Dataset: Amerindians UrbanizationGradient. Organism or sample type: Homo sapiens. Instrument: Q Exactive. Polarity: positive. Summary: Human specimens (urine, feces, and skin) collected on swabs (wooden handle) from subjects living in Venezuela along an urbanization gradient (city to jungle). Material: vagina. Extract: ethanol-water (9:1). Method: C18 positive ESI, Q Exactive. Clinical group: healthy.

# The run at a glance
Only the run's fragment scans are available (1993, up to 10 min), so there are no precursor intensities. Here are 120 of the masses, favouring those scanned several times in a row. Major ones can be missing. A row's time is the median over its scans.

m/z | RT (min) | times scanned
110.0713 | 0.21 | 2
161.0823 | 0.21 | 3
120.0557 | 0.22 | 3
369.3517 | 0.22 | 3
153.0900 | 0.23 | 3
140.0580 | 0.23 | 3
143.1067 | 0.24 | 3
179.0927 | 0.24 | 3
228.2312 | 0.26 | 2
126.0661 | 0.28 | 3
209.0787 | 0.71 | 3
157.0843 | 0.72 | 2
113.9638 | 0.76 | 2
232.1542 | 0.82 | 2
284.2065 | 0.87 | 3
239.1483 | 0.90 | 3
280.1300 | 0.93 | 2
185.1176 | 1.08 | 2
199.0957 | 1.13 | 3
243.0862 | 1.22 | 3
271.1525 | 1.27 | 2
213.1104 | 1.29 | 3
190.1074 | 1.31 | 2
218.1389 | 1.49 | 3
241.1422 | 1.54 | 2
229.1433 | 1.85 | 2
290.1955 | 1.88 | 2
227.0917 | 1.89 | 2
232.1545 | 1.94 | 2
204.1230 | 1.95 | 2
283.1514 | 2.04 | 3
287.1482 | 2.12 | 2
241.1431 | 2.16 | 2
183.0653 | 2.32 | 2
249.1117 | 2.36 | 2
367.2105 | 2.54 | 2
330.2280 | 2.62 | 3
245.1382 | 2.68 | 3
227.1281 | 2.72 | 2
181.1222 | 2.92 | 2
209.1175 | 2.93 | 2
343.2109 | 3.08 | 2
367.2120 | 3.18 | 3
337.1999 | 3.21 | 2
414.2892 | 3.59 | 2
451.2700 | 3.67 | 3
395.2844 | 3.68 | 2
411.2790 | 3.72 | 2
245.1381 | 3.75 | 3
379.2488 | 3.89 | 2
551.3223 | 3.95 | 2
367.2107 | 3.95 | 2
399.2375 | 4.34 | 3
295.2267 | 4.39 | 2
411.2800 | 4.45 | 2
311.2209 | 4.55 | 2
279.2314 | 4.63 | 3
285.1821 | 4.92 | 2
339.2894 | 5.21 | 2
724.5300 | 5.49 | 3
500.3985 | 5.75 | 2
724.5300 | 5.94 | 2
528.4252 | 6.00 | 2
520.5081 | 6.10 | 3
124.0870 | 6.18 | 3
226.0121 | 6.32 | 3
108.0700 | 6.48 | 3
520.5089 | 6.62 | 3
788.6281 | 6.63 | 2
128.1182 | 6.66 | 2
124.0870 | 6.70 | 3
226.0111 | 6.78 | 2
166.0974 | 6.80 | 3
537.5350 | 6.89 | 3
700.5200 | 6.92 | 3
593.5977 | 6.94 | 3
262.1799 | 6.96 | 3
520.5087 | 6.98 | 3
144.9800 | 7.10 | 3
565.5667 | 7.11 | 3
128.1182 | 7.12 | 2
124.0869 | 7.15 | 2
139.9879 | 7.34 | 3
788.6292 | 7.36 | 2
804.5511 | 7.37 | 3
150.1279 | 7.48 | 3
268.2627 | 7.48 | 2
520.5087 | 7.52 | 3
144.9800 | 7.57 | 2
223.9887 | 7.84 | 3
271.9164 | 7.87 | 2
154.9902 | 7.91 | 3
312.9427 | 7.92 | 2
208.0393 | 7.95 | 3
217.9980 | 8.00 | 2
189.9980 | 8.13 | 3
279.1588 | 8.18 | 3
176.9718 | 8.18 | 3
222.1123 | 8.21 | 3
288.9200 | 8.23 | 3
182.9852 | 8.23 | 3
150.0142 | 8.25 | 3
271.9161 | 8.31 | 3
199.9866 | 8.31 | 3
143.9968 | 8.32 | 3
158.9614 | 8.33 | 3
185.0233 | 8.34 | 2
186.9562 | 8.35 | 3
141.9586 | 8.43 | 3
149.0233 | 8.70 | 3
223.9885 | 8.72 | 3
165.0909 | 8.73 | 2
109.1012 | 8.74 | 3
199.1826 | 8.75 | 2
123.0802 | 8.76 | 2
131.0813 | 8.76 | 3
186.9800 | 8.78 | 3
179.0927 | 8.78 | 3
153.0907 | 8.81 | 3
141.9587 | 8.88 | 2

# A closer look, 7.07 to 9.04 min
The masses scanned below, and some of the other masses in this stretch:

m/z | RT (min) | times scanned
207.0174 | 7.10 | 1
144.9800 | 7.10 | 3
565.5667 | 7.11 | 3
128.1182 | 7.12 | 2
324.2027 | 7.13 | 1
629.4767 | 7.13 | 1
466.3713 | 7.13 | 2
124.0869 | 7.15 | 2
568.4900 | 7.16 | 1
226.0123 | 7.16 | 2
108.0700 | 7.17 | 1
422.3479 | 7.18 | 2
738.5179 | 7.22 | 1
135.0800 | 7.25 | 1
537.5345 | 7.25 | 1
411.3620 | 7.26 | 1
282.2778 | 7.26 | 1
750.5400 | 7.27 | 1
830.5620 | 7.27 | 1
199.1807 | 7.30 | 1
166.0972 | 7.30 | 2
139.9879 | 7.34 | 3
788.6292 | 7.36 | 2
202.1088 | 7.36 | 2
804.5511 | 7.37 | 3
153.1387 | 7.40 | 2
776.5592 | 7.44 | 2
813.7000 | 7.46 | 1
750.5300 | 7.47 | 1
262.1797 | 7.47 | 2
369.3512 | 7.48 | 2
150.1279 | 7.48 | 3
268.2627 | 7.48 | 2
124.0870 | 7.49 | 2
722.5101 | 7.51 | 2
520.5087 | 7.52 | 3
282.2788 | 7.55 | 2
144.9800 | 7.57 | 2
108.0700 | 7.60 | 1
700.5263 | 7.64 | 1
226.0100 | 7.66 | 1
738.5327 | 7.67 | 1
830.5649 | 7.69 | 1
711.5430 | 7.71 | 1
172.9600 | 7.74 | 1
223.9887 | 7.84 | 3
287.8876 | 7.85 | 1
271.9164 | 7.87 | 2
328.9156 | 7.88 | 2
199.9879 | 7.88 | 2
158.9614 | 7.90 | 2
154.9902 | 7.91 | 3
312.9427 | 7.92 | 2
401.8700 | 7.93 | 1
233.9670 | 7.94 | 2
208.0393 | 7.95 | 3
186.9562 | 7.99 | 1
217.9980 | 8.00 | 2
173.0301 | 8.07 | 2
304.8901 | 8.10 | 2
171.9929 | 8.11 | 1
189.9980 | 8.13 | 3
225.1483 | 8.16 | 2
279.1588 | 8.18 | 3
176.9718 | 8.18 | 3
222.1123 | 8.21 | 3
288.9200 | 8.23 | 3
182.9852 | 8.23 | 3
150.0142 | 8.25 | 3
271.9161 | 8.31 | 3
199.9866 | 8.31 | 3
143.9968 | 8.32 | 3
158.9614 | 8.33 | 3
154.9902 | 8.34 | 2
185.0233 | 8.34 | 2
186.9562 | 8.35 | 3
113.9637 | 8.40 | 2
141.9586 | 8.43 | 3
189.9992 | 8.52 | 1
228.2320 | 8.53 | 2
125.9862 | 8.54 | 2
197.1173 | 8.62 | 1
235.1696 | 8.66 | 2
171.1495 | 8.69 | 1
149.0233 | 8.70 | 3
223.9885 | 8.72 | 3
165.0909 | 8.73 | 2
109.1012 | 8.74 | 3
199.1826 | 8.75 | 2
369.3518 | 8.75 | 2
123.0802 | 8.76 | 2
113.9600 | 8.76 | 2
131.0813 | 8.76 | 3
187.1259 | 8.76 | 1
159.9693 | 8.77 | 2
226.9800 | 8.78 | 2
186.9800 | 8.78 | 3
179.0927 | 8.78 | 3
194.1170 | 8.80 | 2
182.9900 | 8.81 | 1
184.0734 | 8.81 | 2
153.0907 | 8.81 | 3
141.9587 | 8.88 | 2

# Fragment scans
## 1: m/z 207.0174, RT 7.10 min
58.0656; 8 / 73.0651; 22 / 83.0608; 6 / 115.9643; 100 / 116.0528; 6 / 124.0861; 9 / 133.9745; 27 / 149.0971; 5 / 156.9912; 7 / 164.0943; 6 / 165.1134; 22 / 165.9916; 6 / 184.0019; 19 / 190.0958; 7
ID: Reads as inorganic or metal-containing ion. This scan alone may not settle the call. Confidence 0.78.

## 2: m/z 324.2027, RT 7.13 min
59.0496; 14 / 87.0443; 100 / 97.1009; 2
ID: Ion C14H30NO7+, likely [M+NH4]+ of C14H26O7; structure open. Confidence 0.74.
Fragment ions:
59.0496 C3H7O+
87.0443 C4H7O2+

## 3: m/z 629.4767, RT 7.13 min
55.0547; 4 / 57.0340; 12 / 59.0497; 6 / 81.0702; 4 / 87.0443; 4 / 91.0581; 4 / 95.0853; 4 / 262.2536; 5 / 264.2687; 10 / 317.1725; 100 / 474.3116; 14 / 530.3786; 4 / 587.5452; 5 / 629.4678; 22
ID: Ion formula probably C37H66NaO6+. This ion alone may not settle the call. Confidence 0.64.
Fragment ions:
55.0547 C4H7+
57.0340 C3H5O+
59.0497 C3H7O+
81.0702 C6H9+
87.0443 C4H7O2+
317.1725 C17H26NaO4+

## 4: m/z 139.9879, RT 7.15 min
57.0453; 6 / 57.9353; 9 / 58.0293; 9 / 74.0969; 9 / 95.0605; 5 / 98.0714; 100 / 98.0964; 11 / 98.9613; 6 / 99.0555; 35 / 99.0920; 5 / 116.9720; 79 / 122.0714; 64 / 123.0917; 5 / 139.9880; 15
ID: Reads as inorganic or metal-containing ion. This scan alone may not settle the call. Confidence 0.78.

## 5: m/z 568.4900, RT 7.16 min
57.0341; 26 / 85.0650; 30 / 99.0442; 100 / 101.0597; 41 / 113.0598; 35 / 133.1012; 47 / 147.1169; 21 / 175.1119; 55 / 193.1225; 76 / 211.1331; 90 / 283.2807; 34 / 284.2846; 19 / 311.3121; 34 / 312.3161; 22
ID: Ion formula probably C34H66NO5+. This scan alone may not settle the call. Confidence 0.56.
Fragment ions:
57.0341 C3H5O+
85.0650 C5H9O+
99.0442 C5H7O2+
101.0597 C5H9O2+
113.0598 C6H9O2+
147.1169 C11H15+
175.1119 C12H15O+
193.1225 C12H17O2+
211.1331 C12H19O3+
Possible structures for C34H65NO5 [M+H]+ (probability):
CC(C)CCCCCCCCCCCC(=O)OC(CCCCCCCCCCCC(C)C)CC(=O)NCC(=O)O (26%)
something else (74%)

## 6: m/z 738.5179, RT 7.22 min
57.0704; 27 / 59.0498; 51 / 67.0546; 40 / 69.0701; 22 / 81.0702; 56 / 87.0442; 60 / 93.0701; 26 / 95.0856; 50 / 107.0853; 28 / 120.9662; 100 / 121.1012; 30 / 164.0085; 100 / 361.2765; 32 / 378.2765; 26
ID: Fragments with one fitting formula: 107.0853 C8H11+, 95.0856 C7H11+, 93.0701 C7H9+, 87.0442 C4H7O2+, 81.0702 C6H9+, 69.0701 C5H9+, 67.0546 C5H7+, 59.0498 C3H7O+, 57.0704 C4H9+.

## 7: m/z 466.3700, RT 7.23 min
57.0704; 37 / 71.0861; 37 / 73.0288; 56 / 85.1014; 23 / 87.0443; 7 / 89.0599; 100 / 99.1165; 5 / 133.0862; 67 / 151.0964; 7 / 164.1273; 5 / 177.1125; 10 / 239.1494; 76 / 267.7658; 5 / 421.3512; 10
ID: Fragments with one fitting formula: 164.1273 C7H18NO3+, 99.1165 C7H15+, 89.0599 C4H9O2+, 87.0443 C4H7O2+, 85.1014 C6H13+, 73.0288 C3H5O2+, 71.0861 C5H11+, 57.0704 C4H9+.

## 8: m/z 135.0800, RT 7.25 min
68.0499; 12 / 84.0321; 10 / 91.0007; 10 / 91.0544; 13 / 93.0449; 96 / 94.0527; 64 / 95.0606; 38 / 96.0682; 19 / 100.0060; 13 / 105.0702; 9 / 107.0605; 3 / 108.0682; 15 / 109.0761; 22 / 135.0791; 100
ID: Losses from the precursor: HCN to 108.0682. Fragments with one fitting formula: 105.0702 C8H9+, 95.0606 C5H7N2+, 93.0449 C5H5N2+, 91.0544 C7H7+, 68.0499 C4H6N+.

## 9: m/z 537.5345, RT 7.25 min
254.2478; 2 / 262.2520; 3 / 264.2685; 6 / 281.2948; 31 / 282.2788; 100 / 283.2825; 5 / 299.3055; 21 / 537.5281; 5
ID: Tentatively N-[2-(hexadecanoylamino)ethyl]hexadecanamide, CCCCCCCCCCCCCCCC(=O)NCCNC(=O)CCCCCCCCCCCCCCC or a related isomer (C34H68N2O2, [M+H]+). Confidence 0.68. Likely class: Fatty Acyls.
Fragment ions:
264.2685 C18H34N+
281.2948 C18H37N2+
282.2788 C18H36NO+
299.3055 C18H39N2O+

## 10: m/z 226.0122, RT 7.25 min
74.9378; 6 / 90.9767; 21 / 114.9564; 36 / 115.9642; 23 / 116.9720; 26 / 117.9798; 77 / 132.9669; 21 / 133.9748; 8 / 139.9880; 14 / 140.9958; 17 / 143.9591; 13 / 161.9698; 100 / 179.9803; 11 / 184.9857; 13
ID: Reads as inorganic or metal-containing ion. Confidence 0.80.

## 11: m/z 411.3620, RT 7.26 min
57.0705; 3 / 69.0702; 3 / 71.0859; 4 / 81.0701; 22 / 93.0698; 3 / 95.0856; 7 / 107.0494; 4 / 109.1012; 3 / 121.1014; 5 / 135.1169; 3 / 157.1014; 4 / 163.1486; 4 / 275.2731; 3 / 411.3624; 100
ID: Ion C29H47O+, likely [M+H]+ of C29H46O; structure open. Confidence 0.80. Likely class: Steroids and steroid derivatives.
Fragment ions:
57.0705 C4H9+
69.0702 C5H9+
71.0859 C5H11+
81.0701 C6H9+
93.0698 C7H9+
95.0856 C7H11+
107.0494 C7H7O+
109.1012 C8H13+
135.1169 C10H15+
157.1014 C12H13+
163.1486 C12H19+
275.2731 C20H35+
411.3624 C29H47O+ precursor
Possible structures (probability):
Stigmasta-3,5-dien-7-one, CCC(CCC(C)C1CCC2C3C(=O)C=C4C=CCCC4(C)C3CCC12C)C(C)C as [M+H]+ (32%)
CCC(CCC(C)C1CCC2C3C(=O)C=C4CC(O)CCC4(C)C3CCC12C)C(C)C as [M+H-H2O]+ (6%)
Stigmasta-4,6-dien-3-one, CCC(CCC(C)C1CCC2C3C=CC4=CC(=O)CCC4(C)C3CCC12C)C(C)C as [M+H]+ (4%)
something else (58%)

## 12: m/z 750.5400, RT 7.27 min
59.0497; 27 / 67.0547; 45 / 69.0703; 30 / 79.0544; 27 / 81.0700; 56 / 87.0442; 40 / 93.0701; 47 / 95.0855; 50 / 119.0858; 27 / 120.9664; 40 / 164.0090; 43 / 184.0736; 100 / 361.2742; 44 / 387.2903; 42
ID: Ion formula probably C43H77NO7P+. Confidence 0.59.
Fragment ions:
59.0497 C3H7O+
67.0547 C5H7+
69.0703 C5H9+
79.0544 C6H7+
81.0700 C6H9+
87.0442 C4H7O2+
93.0701 C7H9+
95.0855 C7H11+
119.0858 C9H11+
184.0736 C5H15NO4P+
361.2742 C23H37O3+
387.2903 C25H39O3+

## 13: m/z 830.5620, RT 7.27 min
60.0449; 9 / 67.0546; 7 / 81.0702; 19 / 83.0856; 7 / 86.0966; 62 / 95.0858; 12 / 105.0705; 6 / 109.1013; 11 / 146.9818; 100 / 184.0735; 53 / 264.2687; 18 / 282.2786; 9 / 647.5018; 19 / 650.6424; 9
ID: Probably PC 38:5, C46H82NO8P, as [M+Na]+. Confidence 0.76.
Fragment ions:
60.0449 C2H6NO+
67.0546 C5H7+
81.0702 C6H9+
83.0856 C6H11+
86.0966 C5H12N+
95.0858 C7H11+
105.0705 C8H9+
109.1013 C8H13+
146.9818 C2H5NaO4P+
264.2687 C18H34N+
282.2786 C18H36NO+

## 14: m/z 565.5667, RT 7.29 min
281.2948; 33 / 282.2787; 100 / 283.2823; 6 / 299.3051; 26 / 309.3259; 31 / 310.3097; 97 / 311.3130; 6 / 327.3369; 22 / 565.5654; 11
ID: Likely N-[2-(hexadecanoylamino)ethyl]octadecanamide, CCCCCCCCCCCCCCCCCC(=O)NCCNC(=O)CCCCCCCCCCCCCCC or a close isomer (C36H72N2O2, [M+H]+). Confidence 0.73. Likely class: Fatty Acyls.
Fragment ions:
281.2948 C18H37N2+
282.2787 C18H36NO+
299.3051 C18H39N2O+
309.3259 C20H41N2+
310.3097 C20H40NO+
327.3369 C20H43N2O+
565.5654 C36H73N2O2+ precursor

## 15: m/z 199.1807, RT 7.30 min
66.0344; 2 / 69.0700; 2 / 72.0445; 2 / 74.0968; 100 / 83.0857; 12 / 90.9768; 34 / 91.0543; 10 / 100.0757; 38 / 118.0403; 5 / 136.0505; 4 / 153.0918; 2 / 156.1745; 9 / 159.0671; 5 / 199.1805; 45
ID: Ion C11H23N2O+, likely [M+H]+ of C11H22N2O; structure open. Confidence 0.72. Likely class: Organic carbonic acids and derivatives.
Fragment ions:
74.0968 C4H12N+
83.0857 C6H11+
91.0543 C7H7+
100.0757 C5H10NO+ loss of C6H13N
156.1745 C10H22N+ loss of HNCO
199.1805 C11H23N2O+ precursor
Possible structures for C11H22N2O [M+H]+ (probability):
3-cyclohexyl-1,1-diethylurea, CCN(CC)C(=O)NC1CCCCC1 (37%)
something else (63%)

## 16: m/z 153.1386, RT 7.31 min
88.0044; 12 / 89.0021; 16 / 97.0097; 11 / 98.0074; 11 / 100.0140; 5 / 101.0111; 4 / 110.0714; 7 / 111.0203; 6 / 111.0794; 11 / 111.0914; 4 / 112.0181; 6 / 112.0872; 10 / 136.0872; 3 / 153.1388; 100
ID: Ion formula C9H17N2+; adduct and structure open. This ion alone may not settle the call.

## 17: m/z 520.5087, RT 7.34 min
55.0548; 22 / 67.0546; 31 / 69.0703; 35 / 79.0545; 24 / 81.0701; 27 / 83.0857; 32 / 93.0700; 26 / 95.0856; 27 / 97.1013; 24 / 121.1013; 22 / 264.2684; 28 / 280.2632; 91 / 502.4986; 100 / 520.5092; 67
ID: Ion C34H66NO2+, likely [M+H-H2O]+ of C34H67NO3; structure open. Confidence 0.72.
Fragment ions:
55.0548 C4H7+
67.0546 C5H7+
69.0703 C5H9+
79.0545 C6H7+
81.0701 C6H9+
83.0857 C6H11+
93.0700 C7H9+
95.0856 C7H11+
97.1013 C7H13+
264.2684 C18H34N+
280.2632 C18H34NO+
502.4986 C34H64NO+ loss of H2O
520.5092 C34H66NO2+ precursor

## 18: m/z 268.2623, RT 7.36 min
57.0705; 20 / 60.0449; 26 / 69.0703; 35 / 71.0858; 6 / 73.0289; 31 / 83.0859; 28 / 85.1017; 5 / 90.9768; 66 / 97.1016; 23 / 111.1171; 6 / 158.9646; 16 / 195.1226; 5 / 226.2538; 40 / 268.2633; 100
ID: Ion formula probably C17H34NO+. Confidence 0.80.
Fragment ions:
57.0705 C4H9+
60.0449 C2H6NO+
69.0703 C5H9+
71.0858 C5H11+
83.0859 C6H11+
85.1017 C6H13+
97.1016 C7H13+
111.1171 C8H15+
226.2538 C15H32N+ loss of C2H2O
268.2633 C17H34NO+ precursor
Possible structures for C17H33NO [M+H]+ (probability):
N-[(E)-pentadec-2-enyl]acetamide, CCCCCCCCCCCCC=CCNC(C)=O (37%)
something else (63%)

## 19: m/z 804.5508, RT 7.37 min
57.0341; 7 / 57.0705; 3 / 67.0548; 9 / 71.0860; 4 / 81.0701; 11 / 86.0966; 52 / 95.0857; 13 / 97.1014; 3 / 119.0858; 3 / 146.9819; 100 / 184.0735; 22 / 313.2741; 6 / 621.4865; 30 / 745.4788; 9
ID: Ion C44H80NNaO8P+, likely [M+Na]+ of C44H80NO8P; structure open. Confidence 0.74. Likely class: Glycerophospholipids.
Fragment ions:
57.0341 C3H5O+
67.0548 C5H7+
81.0701 C6H9+
86.0966 C5H12N+
95.0857 C7H11+
146.9819 C2H5NaO4P+
313.2741 C19H37O3+
745.4788 C41H71NaO8P+ loss of C3H9N

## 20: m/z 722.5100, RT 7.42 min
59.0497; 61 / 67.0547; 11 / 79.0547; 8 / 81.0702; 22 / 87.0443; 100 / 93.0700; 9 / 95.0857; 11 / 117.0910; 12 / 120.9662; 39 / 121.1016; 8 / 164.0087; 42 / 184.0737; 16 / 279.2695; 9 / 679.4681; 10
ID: Tentative formulas, best first: C39H74NNaO7P+, score 0.17. Fragments with one fitting formula: 95.0857 C7H11+, 93.0700 C7H9+, 87.0443 C4H7O2+, 81.0702 C6H9+, 79.0547 C6H7+, 67.0547 C5H7+, 59.0497 C3H7O+.

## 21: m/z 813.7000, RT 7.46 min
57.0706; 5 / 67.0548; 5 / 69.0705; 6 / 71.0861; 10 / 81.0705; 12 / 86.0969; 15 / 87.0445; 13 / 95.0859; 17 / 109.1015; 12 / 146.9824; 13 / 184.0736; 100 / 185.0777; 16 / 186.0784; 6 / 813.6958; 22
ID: Fragments with one fitting formula: 109.1015 C8H13+, 95.0859 C7H11+, 87.0445 C4H7O2+, 86.0969 C5H12N+, 81.0705 C6H9+, 71.0861 C5H11+, 69.0705 C5H9+, 67.0548 C5H7+.

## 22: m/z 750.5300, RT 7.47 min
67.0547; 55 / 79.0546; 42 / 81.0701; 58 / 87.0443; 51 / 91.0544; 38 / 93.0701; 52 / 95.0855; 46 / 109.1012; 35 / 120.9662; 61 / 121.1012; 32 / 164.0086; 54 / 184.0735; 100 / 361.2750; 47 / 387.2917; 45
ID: Fragments with one fitting formula: 109.1012 C8H13+, 95.0855 C7H11+, 93.0701 C7H9+, 91.0544 C7H7+, 87.0443 C4H7O2+, 81.0701 C6H9+, 79.0546 C6H7+, 67.0547 C5H7+.

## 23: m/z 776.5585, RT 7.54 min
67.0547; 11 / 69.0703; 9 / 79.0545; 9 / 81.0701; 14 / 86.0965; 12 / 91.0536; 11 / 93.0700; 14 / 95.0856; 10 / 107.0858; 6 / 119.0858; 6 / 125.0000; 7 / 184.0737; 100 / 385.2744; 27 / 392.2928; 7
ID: Ion formula probably C45H79NO7P+. Confidence 0.85. Likely class: Glycerophospholipids.
Fragment ions:
67.0547 C5H7+
69.0703 C5H9+
79.0545 C6H7+
81.0701 C6H9+
86.0965 C5H12N+
91.0536 C7H7+
93.0700 C7H9+
95.0856 C7H11+
107.0858 C8H11+
119.0858 C9H11+
125.0000 C2H6O4P+
184.0737 C5H15NO4P+
385.2744 C25H37O3+

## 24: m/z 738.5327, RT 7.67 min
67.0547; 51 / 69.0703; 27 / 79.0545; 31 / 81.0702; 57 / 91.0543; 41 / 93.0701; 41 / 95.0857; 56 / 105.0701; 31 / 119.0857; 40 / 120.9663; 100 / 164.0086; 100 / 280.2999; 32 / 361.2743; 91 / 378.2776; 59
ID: Fragments with one fitting formula: 119.0857 C9H11+, 105.0701 C8H9+, 95.0857 C7H11+, 93.0701 C7H9+, 91.0543 C7H7+, 81.0702 C6H9+, 79.0545 C6H7+, 69.0703 C5H9+, 67.0547 C5H7+.

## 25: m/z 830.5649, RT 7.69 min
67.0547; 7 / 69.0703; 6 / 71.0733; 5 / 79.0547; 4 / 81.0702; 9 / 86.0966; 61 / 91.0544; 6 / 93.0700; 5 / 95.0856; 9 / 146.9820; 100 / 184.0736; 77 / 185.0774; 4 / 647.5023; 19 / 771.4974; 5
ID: Ion C46H82NNaO8P+, likely [M+Na]+ of C46H82NO8P; structure open. Confidence 0.92. Likely class: Glycerophospholipids.
Fragment ions:
67.0547 C5H7+
69.0703 C5H9+
79.0547 C6H7+
81.0702 C6H9+
86.0966 C5H12N+
91.0544 C7H7+
93.0700 C7H9+
95.0856 C7H11+
146.9820 C2H5NaO4P+
771.4974 C43H73NaO8P+ loss of C3H9N

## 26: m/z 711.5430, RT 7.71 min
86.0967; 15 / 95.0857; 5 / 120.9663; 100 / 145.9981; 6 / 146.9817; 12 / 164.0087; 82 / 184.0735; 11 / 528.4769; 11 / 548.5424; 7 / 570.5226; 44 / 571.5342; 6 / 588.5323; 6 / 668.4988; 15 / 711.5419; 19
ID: Ion formula probably C38H77N2NaO6P+. Confidence 0.58.
Fragment ions:
86.0967 C5H12N+
95.0857 C7H11+
145.9981 C2H6NNaO3P+
146.9817 C2H5NaO4P+
164.0087 C2H8NNaO4P+
548.5424 C36H70NO2+
570.5226 C36H69NNaO2+
588.5323 C36H71NNaO3+
668.4988 C36H72NNaO6P+ loss of C2H5N
711.5419 C38H77N2NaO6P+ precursor

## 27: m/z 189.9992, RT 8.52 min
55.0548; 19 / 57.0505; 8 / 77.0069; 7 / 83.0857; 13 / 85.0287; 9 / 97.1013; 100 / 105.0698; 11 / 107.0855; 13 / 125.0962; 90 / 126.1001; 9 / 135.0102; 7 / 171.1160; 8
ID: Reads as inorganic or metal-containing ion. This scan alone may not settle the call. Confidence 0.59.

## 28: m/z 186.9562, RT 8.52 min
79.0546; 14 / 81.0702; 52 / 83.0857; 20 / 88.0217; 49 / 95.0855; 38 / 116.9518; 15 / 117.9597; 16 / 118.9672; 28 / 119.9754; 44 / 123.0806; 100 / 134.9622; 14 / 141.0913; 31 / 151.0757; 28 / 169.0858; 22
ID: Reads as inorganic or metal-containing ion. This scan alone may not settle the call. Confidence 0.78.

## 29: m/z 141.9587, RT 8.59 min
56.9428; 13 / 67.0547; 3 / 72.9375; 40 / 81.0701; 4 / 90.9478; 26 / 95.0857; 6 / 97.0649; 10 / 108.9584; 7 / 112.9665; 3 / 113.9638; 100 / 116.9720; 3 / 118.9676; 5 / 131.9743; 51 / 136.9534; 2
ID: Reads as inorganic or metal-containing ion. Confidence 0.80.

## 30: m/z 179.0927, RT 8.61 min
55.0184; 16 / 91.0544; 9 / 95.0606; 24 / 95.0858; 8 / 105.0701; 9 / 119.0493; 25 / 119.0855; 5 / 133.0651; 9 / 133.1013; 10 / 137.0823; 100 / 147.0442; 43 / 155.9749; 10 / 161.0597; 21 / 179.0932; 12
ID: Ion C8H11N4O+, likely [M+H]+ of C8H10N4O; structure open. This scan alone may not settle the call. Confidence 0.85.
Fragment ions:
55.0184 C3H3O+
95.0606 C5H7N2+ loss of C3H4N2O
137.0823 C6H9N4+ loss of C2H2O
179.0932 C8H11N4O+ precursor

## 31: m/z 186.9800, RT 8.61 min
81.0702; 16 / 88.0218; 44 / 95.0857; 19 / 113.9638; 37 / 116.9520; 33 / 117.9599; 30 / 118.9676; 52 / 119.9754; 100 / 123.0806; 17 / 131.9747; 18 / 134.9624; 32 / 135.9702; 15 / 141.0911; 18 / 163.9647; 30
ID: Reads as inorganic or metal-containing ion. Confidence 0.80.

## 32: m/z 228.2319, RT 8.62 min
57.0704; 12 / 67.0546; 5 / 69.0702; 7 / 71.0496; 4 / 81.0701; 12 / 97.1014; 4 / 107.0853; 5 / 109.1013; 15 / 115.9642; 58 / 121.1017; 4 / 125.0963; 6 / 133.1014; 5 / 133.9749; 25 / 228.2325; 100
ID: Ion formula probably C14H30NO+. This scan alone may not settle the call.

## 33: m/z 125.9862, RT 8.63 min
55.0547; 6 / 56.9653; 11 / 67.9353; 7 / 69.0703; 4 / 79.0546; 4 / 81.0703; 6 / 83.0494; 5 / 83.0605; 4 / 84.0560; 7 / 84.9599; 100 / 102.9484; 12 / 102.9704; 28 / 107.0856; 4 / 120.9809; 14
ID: Probably not a sample metabolite as such: calcium adduct ion, CaC3H4NO2+. Confidence 0.65.

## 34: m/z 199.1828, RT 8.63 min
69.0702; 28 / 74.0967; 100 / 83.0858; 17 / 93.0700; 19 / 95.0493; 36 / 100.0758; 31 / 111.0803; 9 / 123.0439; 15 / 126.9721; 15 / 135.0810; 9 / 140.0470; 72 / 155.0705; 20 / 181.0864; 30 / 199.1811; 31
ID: Fragments with one fitting formula: 83.0858 C6H11+, 74.0967 C4H12N+, 69.0702 C5H9+.

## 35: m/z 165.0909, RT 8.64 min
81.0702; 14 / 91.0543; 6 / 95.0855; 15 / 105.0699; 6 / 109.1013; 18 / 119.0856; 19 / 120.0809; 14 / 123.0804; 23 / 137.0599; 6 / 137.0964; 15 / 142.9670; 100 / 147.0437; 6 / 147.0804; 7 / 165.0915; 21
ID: Losses from the precursor: CO to 137.0964, CH2O2 to 119.0856. Fragments with one fitting formula: 137.0964 C9H13O+, 120.0809 C8H10N+, 119.0856 C9H11+, 109.1013 C8H13+, 105.0699 C8H9+, 95.0855 C7H11+, 91.0543 C7H7+, 81.0702 C6H9+.

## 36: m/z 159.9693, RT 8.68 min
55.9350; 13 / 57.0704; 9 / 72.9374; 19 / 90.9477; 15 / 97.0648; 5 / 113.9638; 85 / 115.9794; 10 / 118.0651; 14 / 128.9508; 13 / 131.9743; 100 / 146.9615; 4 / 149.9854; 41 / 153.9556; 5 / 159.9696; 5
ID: Reads as inorganic or metal-containing ion. Confidence 0.80.

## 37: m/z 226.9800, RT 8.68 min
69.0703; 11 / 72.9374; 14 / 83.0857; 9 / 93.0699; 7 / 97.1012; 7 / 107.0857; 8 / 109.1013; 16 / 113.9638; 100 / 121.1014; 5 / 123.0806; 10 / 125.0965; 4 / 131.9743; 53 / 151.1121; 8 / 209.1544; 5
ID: Probably not a sample metabolite as such: iron adduct ion, FeC8H10NOCl+. Confidence 0.67.

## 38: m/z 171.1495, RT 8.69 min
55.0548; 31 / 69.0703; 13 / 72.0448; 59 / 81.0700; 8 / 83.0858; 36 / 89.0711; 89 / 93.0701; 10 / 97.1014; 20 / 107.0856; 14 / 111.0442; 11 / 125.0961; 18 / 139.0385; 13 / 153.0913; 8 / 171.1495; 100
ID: Tentatively 3-Cyclohexyl-1,1-dimethylurea, CN(C)C(=O)NC1CCCCC1 or a related isomer (C9H18N2O, [M+H]+). This scan alone may not settle the call. Confidence 0.51.
Fragment ions:
55.0548 C4H7+
69.0703 C5H9+
72.0448 C3H6NO+ loss of C6H13N
81.0700 C6H9+ loss of C3H10N2O
83.0858 C6H11+ loss of C3H8N2O
89.0711 C3H9N2O+ loss of C6H10
93.0701 C7H9+
97.1014 C7H13+ loss of C2H6N2O
107.0856 C8H11+
171.1495 C9H19N2O+ precursor
Possible structures for C9H18N2O [M+H]+ (probability):
3-Cyclohexyl-1,1-dimethylurea, CN(C)C(=O)NC1CCCCC1 (47%)
N,N,4,4,6-pentamethyl-5,6-dihydro-1,3-oxazin-2-amine, CC1CC(C)(C)N=C(N(C)C)O1 (7%)
something else (46%)

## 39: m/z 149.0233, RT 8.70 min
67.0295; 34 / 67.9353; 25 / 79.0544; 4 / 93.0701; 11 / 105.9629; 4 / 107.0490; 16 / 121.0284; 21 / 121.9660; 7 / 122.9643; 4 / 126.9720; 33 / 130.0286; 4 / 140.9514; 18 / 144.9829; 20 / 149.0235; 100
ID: Ion formula probably C8H5O3+. This scan alone may not settle the call. Some main peaks are unassigned, so the spectrum may be mixed.

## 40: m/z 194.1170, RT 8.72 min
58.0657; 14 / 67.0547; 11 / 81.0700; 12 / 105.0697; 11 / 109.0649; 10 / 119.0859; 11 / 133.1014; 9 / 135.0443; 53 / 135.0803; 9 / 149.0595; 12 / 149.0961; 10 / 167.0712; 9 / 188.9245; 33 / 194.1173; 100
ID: Ion formula probably C11H16NO2+. Confidence 0.59.
Fragment ions:
67.0547 C5H7+
81.0700 C6H9+
105.0697 C8H9+ loss of C3H7NO2
109.0649 C7H9O+ loss of C4H7NO
119.0859 C9H11+ loss of C2H5NO2
135.0443 C8H7O2+ loss of C3H9N
135.0803 C9H11O+ loss of C2H5NO
149.0595 C9H9O2+ loss of C2H7N
149.0961 C10H13O+ loss of CH3NO
194.1173 C11H16NO2+ precursor

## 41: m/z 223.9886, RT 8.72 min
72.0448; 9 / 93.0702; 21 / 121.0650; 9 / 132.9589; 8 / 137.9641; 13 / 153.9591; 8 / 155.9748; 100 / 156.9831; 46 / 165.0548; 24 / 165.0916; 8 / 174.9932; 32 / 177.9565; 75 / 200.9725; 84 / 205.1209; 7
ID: Reads as inorganic or metal-containing ion. Confidence 0.80.

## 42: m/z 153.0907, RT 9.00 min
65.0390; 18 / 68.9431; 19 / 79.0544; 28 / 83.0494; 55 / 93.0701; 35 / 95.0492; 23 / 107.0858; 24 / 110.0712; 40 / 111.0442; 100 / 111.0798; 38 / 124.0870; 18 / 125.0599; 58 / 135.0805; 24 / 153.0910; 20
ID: Ion formula probably C9H13O2+. Confidence 0.78.
Fragment ions:
65.0390 C5H5+ loss of C4H8O2
79.0544 C6H7+ loss of C3H6O2
83.0494 C5H7O+ loss of C4H6O
93.0701 C7H9+ loss of C2H4O2
95.0492 C6H7O+ loss of C3H6O
107.0858 C8H11+ loss of CH2O2
111.0442 C6H7O2+ loss of C3H6
111.0798 C7H11O+ loss of C2H2O
125.0599 C7H9O2+ loss of C2H4
135.0805 C9H11O+ loss of H2O
153.0910 C9H13O2+ precursor

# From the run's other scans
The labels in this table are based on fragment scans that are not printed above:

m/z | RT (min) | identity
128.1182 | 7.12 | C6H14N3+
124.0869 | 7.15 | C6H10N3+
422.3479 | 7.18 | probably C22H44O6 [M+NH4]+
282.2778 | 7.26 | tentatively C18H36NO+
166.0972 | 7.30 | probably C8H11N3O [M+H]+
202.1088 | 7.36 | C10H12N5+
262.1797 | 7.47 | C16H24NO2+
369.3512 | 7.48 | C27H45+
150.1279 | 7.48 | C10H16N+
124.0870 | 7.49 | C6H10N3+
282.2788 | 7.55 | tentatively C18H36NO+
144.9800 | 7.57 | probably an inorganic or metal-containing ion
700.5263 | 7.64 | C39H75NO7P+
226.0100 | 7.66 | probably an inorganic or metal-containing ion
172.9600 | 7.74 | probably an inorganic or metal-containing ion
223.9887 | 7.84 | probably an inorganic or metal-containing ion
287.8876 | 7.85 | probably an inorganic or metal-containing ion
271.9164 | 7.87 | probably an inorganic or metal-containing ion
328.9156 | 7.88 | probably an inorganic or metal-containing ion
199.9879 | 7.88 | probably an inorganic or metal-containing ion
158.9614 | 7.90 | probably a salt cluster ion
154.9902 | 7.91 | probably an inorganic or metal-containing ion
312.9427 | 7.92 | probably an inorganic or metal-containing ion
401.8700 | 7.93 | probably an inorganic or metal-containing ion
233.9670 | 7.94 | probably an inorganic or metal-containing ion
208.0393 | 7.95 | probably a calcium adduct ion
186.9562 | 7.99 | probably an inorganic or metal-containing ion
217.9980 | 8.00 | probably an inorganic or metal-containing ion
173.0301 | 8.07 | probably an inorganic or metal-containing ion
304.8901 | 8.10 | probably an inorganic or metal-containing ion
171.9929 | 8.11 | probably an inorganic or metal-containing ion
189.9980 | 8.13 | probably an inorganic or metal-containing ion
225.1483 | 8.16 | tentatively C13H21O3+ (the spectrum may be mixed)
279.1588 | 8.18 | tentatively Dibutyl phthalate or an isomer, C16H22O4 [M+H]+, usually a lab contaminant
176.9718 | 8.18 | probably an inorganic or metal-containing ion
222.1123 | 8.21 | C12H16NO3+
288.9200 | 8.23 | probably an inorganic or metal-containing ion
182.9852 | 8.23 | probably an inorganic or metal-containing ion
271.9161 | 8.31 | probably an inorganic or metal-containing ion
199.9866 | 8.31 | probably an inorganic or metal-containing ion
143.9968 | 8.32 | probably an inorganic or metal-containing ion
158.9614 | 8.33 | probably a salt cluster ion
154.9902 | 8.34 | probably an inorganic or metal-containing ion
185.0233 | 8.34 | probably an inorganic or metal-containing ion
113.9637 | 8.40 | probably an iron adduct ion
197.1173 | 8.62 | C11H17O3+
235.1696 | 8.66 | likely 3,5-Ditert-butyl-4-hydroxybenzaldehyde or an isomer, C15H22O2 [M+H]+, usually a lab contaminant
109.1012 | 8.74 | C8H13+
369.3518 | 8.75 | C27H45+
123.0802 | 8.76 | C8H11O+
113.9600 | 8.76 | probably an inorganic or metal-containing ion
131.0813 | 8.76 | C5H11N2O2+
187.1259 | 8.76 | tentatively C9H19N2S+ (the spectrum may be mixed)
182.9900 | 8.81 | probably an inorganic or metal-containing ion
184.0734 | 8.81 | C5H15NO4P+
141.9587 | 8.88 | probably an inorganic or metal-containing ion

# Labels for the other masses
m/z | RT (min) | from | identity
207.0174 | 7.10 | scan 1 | probably an inorganic or metal-containing ion
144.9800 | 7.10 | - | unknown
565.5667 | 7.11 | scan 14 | likely N-[2-(hexadecanoylamino)ethyl]octadecanamide or an isomer, C36H72N2O2 [M+H]+, usually a lab contaminant
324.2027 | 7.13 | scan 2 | probably C14H26O7 [M+NH4]+
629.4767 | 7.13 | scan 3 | tentatively C37H66NaO6+
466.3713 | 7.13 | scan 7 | unknown
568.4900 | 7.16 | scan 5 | tentatively C34H66NO5+
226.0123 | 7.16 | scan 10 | probably an inorganic or metal-containing ion
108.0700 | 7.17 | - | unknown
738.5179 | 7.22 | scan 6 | unknown
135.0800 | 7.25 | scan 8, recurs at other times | unknown (perhaps background, or a peak's tail)
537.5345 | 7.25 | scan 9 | tentatively N-[2-(hexadecanoylamino)ethyl]hexadecanamide or an isomer, C34H68N2O2 [M+H]+, usually a lab contaminant
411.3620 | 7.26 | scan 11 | probably C29H46O [M+H]+
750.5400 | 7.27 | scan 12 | tentatively C43H77NO7P+
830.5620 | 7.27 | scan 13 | likely PC 38:5, C46H82NO8P [M+Na]+
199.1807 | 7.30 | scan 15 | probably C11H22N2O [M+H]+
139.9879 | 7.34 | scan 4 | probably an inorganic or metal-containing ion
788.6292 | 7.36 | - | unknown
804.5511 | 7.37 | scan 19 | probably C44H80NO8P [M+Na]+
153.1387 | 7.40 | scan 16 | probably C9H17N2+
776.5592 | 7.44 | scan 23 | tentatively C45H79NO7P+
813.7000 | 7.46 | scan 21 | unknown
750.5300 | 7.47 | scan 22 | unknown
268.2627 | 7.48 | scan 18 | tentatively C17H34NO+
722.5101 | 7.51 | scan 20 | unknown
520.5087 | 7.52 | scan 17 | probably C34H67NO3 [M+H-H2O]+
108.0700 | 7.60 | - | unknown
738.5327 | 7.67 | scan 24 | unknown
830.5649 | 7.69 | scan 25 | probably C46H82NO8P [M+Na]+
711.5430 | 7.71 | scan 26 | tentatively C38H77N2NaO6P+
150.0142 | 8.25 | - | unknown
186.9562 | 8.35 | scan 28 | probably an inorganic or metal-containing ion
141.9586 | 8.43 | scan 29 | probably an inorganic or metal-containing ion
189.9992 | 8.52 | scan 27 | probably an inorganic or metal-containing ion
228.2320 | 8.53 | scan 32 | tentatively C14H30NO+
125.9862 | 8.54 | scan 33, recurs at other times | probably a calcium adduct ion (perhaps background, or a peak's tail)
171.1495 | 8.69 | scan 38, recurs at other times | tentatively 3-Cyclohexyl-1,1-dimethylurea or an isomer, C9H18N2O [M+H]+ (perhaps background, or a peak's tail)
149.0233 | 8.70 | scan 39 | tentatively C8H5O3+ (the spectrum may be mixed)
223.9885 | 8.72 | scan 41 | probably an inorganic or metal-containing ion
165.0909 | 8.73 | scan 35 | unknown
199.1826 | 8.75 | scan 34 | unknown
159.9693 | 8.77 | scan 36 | probably an inorganic or metal-containing ion
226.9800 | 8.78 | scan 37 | probably an iron adduct ion
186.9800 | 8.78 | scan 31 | probably an inorganic or metal-containing ion
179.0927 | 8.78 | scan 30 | probably C8H10N4O [M+H]+
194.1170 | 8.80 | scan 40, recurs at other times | tentatively C11H16NO2+ (perhaps background, or a peak's tail)
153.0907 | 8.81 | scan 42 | tentatively C9H13O2+